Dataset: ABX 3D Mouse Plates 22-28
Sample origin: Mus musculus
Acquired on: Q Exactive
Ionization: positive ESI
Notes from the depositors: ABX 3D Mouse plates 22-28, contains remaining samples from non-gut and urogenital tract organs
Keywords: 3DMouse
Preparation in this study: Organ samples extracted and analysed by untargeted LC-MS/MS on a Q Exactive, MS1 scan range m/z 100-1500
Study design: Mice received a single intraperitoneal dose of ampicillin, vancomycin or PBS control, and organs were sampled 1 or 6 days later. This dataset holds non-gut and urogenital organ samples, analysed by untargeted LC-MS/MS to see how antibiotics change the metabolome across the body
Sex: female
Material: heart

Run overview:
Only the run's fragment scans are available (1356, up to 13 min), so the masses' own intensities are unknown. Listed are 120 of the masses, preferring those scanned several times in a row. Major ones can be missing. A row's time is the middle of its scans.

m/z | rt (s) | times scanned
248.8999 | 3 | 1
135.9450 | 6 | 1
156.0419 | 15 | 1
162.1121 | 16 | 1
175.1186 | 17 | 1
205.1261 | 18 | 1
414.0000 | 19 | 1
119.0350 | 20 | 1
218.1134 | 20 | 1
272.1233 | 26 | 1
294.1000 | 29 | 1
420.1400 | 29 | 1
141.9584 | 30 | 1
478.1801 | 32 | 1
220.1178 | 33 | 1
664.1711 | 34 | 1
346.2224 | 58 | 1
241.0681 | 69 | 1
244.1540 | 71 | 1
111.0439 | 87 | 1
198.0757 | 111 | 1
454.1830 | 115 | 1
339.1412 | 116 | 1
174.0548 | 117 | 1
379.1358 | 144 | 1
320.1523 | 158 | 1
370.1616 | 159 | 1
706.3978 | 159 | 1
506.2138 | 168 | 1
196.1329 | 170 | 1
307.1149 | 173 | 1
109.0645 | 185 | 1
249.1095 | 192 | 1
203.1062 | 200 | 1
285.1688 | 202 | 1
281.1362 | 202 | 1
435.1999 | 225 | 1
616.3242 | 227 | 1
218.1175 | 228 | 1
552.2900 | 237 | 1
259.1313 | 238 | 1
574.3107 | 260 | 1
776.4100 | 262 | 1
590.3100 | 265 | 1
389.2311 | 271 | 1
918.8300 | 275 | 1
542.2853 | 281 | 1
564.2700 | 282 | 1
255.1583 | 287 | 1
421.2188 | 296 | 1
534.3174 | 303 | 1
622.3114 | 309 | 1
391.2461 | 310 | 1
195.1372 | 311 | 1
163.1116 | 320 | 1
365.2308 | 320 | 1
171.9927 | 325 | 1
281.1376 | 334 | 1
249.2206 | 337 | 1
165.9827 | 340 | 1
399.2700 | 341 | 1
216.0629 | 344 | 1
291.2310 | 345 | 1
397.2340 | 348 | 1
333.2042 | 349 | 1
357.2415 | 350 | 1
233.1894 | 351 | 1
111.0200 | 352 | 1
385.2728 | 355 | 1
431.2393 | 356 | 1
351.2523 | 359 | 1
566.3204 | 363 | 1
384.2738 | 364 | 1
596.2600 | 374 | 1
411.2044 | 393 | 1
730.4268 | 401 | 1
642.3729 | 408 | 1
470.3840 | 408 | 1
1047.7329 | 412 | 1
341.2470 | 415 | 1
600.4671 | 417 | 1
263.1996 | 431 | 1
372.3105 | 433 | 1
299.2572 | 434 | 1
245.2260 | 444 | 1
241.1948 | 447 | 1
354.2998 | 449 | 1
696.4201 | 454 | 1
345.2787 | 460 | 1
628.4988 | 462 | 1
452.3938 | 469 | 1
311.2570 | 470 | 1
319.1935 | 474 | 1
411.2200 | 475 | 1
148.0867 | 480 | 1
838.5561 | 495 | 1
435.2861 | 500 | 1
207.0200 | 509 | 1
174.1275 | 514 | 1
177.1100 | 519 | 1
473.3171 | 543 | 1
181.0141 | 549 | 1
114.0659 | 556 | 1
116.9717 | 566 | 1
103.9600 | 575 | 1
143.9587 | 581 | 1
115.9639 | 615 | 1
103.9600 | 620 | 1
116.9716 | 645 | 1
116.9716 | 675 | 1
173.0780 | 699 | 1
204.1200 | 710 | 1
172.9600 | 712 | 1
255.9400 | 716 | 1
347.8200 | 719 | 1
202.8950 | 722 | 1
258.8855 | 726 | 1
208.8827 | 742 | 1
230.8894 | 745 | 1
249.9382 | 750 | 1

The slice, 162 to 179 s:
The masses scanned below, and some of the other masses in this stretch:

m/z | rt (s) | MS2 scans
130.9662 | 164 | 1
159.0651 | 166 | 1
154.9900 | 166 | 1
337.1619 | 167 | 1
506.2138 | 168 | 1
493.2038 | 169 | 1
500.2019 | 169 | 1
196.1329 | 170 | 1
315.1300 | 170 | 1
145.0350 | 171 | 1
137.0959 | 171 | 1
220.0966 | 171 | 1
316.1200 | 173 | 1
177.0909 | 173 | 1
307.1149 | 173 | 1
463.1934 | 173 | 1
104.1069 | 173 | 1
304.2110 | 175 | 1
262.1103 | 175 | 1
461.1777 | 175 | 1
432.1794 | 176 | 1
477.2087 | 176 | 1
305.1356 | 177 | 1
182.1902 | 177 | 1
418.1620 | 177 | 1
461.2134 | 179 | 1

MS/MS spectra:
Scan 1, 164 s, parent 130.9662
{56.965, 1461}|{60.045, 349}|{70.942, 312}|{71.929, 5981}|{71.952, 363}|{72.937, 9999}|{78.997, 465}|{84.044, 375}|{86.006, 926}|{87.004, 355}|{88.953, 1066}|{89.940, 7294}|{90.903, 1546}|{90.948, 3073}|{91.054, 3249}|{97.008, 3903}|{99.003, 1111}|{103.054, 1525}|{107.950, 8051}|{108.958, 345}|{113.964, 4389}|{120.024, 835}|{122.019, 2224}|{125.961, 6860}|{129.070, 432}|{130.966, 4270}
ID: Reads as iron adduct ion (FeC2H5NO2+). (p = 0.97)

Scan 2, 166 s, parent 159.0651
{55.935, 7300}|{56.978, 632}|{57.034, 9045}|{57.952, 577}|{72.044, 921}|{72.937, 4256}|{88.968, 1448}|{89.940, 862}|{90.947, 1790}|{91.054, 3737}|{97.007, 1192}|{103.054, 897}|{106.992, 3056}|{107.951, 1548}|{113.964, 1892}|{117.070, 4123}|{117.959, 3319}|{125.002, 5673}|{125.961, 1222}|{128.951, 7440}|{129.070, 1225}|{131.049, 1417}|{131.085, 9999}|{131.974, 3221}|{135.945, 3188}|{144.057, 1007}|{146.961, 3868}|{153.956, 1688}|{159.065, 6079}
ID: Ion formula probably C7H11O4+. A better scan would help confirm this. Some main peaks are unassigned, so the spectrum may be mixed.

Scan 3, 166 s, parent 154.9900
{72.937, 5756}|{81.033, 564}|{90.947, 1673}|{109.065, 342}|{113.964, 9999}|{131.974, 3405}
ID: Likely inorganic or metal-containing ion. (p = 0.80)

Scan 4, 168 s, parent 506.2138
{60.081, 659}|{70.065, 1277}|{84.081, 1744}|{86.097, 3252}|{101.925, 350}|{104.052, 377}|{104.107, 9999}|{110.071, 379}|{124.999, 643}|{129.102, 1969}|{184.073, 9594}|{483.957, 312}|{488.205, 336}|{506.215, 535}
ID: Low-mass fragments fit 129.102 C6H13N2O+, 104.107 C5H14NO+, 86.097 C5H12N+, 84.081 C5H10N+, 70.065 C4H8N+, 60.081 C3H10N+. Ranked ion formulas (unconfirmed): C25H28N7O5+ 0.09. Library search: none.

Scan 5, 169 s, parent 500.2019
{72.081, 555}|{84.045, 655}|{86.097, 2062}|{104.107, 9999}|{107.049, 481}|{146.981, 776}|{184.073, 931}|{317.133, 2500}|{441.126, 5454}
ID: Low-mass fragments fit 104.107 C5H14NO+, 86.097 C5H12N+, 72.081 C4H10N+. Formula: undetermined. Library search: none.

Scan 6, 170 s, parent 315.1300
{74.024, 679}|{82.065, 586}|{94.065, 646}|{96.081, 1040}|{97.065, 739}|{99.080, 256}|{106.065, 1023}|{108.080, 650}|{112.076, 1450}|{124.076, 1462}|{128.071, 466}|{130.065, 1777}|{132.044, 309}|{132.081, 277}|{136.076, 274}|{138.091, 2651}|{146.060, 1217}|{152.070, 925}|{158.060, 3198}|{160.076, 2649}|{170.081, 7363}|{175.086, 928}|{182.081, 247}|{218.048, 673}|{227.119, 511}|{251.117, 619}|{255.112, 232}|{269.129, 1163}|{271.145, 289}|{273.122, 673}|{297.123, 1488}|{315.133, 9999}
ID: Low-mass fragments fit 170.081 C8H12NO3+, 152.070 C8H10NO2+, 138.091 C8H12NO+, 130.065 C9H8N+, 128.071 C6H10NO2+, 124.076 C7H10NO+, 112.076 C6H10NO+, 108.080 C7H10N+, 106.065 C7H8N+, 97.065 C6H9O+, 96.081 C6H10N+, 94.065 C6H8N+, 82.065 C5H8N+, 74.024 C2H4NO2+. Ranked ion formulas (unconfirmed): C10H24N2O7P+ 0.09. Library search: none.

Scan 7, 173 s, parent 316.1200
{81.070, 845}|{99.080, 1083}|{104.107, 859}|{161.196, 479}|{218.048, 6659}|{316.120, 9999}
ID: C17H19ClN3O+; most likely C17H18ClN3O as [M+H]+. No structure assigned. (p = 0.70).
Candidates for C17H18ClN3O [M+H]+, with the chance of each: CC#Cc1ccc2c(Cl)nnc(NC3CCCC(O)C3)c2c1: 0.22; none of these: 0.78
Peak assignments: 316.120 C17H19ClN3O+ precursor; 218.048 C11H9ClN3+ (C6H10O lost); 104.107 C5H14NO+; 99.080 C6H11O+; 81.070 C6H9+

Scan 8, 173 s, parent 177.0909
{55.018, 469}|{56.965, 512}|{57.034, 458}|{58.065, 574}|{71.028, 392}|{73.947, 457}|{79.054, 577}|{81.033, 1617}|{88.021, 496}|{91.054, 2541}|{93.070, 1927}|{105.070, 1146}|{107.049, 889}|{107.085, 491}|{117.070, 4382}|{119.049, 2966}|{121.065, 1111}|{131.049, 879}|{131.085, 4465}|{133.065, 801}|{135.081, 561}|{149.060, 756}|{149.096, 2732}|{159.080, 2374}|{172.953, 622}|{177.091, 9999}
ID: C11H13O2+; most likely C11H12O2 as [M+H]+. No structure assigned. (p = 0.81).
Peak assignments: 177.091 C11H13O2+ precursor; 159.080 C11H11O+ (H2O lost); 149.096 C10H13O+ (CO lost); 149.060 C9H9O2+ (C2H4 lost); 135.081 C9H11O+ (C2H2O lost); 133.065 C9H9O+ (C2H4O lost); 131.085 C10H11+ (CH2O2 lost); 131.049 C9H7O+ (C2H6O lost); 121.065 C8H9O+ (C3H4O lost); 119.049 C8H7O+ (C3H6O lost); 117.070 C9H9+ (C2H4O2 lost); 107.085 C8H11+ (C3H2O2 lost); 107.049 C7H7O+ (C4H6O lost); 105.070 C8H9+ (C3H4O2 lost); 93.070 C7H9+ (C4H4O2 lost); 91.054 C7H7+ (C4H6O2 lost); 81.033 C5H5O+ (C6H8O lost); 79.054 C6H7+ (C5H6O2 lost); 57.034 C3H5O+ (C8H8O lost); 55.018 C3H3O+ (C8H10O lost)

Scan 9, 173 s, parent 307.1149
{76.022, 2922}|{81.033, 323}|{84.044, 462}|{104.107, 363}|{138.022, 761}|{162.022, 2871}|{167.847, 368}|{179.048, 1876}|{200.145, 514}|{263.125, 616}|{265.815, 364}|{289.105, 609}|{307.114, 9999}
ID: Ion formula probably C14H20NaO6+. A better scan would help confirm this.

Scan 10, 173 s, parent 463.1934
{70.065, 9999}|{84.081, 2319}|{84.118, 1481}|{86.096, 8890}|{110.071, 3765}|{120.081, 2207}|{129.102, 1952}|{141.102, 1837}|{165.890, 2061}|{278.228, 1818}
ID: Low-mass fragments fit 141.102 C7H13N2O+, 129.102 C6H13N2O+, 120.081 C8H10N+, 110.071 C5H8N3+, 86.096 C5H12N+, 84.081 C5H10N+, 70.065 C4H8N+. Formula: undetermined. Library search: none.

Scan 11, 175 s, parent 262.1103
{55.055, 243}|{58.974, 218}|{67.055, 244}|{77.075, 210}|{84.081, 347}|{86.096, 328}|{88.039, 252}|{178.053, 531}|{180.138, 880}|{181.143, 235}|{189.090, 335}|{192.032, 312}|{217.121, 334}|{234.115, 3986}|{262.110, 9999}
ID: Neutral losses: CO to 234.115. Ranked ion formulas (unconfirmed): C11H20NO4S+ 0.86. Under C11H20NO4S+: assigned product ions: 234.115 C10H20NO3S+, 192.032 C6H10NO4S+, 180.138 C11H18NO+, 178.053 C6H12NO3S+, 88.039 C3H6NO2+, 86.096 C5H12N+, 84.081 C5H10N+, 67.055 C5H7+, 55.055 C4H7+. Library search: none.

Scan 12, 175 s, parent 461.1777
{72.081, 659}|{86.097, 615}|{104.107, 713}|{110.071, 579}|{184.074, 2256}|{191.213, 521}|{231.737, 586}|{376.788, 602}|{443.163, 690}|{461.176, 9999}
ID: Low-mass fragments fit 110.071 C5H8N3+, 104.107 C5H14NO+, 86.097 C5H12N+, 72.081 C4H10N+. Formula: undetermined. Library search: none.

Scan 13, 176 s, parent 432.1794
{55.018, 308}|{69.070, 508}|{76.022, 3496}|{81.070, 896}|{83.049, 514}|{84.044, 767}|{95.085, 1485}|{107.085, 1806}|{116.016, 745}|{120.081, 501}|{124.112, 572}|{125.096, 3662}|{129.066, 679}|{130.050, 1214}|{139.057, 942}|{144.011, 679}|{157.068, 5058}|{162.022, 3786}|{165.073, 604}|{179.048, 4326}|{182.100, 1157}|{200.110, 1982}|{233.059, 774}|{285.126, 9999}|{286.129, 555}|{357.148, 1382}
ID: C18H30N3O7S+; most likely C18H29N3O7S as [M+H]+. No structure assigned. (p = 0.88).
Peak assignments: 357.148 C16H25N2O5S+ (C2H5NO2 lost); 285.126 C13H21N2O3S+ (C5H9NO4 lost); 200.110 C10H18NOS+; 182.100 C10H16NS+; 165.073 C10H13S+; 162.022 C5H8NO3S+; 157.068 C8H13OS+; 144.011 C5H6NO2S+; 139.057 C8H11S+; 130.050 C5H8NO3+; 129.066 C5H9N2O2+; 125.096 C8H13O+; 124.112 C8H14N+; 120.081 C8H10N+; 116.016 C4H6NOS+; 107.085 C8H11+; 95.085 C7H11+; 84.044 C4H6NO+; 83.049 C5H7O+; 81.070 C6H9+; 76.022 C2H6NS+; 69.070 C5H9+

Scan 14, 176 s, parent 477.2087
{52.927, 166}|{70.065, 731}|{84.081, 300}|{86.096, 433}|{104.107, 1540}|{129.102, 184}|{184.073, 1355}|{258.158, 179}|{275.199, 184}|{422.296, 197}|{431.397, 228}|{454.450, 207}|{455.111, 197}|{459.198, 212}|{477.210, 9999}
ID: Neutral losses: H2O to 459.198. Low-mass fragments fit 129.102 C6H13N2O+, 104.107 C5H14NO+, 86.096 C5H12N+, 84.081 C5H10N+, 70.065 C4H8N+. Ranked ion formulas (unconfirmed): C21H29N6O7+ 0.15. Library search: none.

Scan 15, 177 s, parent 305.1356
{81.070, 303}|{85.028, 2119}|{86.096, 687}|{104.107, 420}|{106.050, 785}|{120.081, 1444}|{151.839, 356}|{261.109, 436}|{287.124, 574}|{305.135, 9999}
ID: Low-mass fragments fit 120.081 C8H10N+, 106.050 C3H8NO3+, 104.107 C5H14NO+, 86.096 C5H12N+, 85.028 C4H5O2+, 81.070 C6H9+. Formula: undetermined. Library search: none.

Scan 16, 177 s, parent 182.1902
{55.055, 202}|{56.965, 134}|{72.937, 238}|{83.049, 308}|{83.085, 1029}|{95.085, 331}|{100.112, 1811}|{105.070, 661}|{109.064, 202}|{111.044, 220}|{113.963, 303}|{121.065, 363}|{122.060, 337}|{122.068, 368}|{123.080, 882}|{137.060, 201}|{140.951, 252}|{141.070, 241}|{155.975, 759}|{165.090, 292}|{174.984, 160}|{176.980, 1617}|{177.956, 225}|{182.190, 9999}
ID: The ion is C12H24N+.

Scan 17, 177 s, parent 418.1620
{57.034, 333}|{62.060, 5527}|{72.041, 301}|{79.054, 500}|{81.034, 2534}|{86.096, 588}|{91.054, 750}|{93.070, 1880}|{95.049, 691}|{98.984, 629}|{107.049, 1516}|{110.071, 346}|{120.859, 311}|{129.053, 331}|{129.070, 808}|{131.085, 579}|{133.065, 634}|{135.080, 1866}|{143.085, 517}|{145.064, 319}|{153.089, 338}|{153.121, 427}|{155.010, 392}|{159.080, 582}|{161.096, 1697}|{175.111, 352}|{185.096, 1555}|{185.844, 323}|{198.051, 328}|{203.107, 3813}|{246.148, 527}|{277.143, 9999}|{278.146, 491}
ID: Ion formula probably C17H28N3O7S+. Another ion of the same compound would help confirm this. (p = 0.56).
Peak assignments: 277.143 C16H21O4+ (CH7N3O3S lost); 246.148 C15H20NO2+ (C2H8N2O5S lost); 203.107 C13H15O2+; 185.096 C13H13O+; 161.096 C11H13O+; 159.080 C11H11O+; 143.085 C11H11+; 135.080 C9H11O+; 133.065 C9H9O+; 131.085 C10H11+; 129.070 C10H9+; 107.049 C7H7O+; 95.049 C6H7O+; 93.070 C7H9+; 91.054 C7H7+; 86.096 C5H12N+; 81.034 C5H5O+; 79.054 C6H7+; 62.060 C2H8NO+

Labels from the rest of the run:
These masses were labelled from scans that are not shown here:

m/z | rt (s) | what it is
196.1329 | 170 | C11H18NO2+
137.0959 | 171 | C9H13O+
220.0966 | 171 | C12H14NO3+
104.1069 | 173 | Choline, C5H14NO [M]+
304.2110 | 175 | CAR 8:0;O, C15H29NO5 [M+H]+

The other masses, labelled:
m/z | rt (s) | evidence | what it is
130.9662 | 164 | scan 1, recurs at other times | probably an iron adduct ion (perhaps background, or a peak's tail)
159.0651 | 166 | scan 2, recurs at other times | tentatively C7H11O4+ (the spectrum may be mixed) (perhaps background, or a peak's tail)
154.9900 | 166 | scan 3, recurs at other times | probably an inorganic or metal-containing ion (perhaps background, or a peak's tail)
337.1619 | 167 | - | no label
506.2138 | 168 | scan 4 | no label
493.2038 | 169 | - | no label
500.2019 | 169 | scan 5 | no label
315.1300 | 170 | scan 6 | no label
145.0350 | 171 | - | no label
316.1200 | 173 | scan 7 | probably C17H18ClN3O [M+H]+
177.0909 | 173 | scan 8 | probably C11H12O2 [M+H]+
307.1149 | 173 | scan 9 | tentatively C14H20NaO6+
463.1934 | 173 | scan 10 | no label
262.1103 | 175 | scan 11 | no label
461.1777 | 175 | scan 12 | no label
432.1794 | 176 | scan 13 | probably C18H29N3O7S [M+H]+
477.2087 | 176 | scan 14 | no label
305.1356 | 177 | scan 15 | no label
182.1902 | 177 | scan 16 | probably C12H24N+
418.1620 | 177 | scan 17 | tentatively C17H28N3O7S+
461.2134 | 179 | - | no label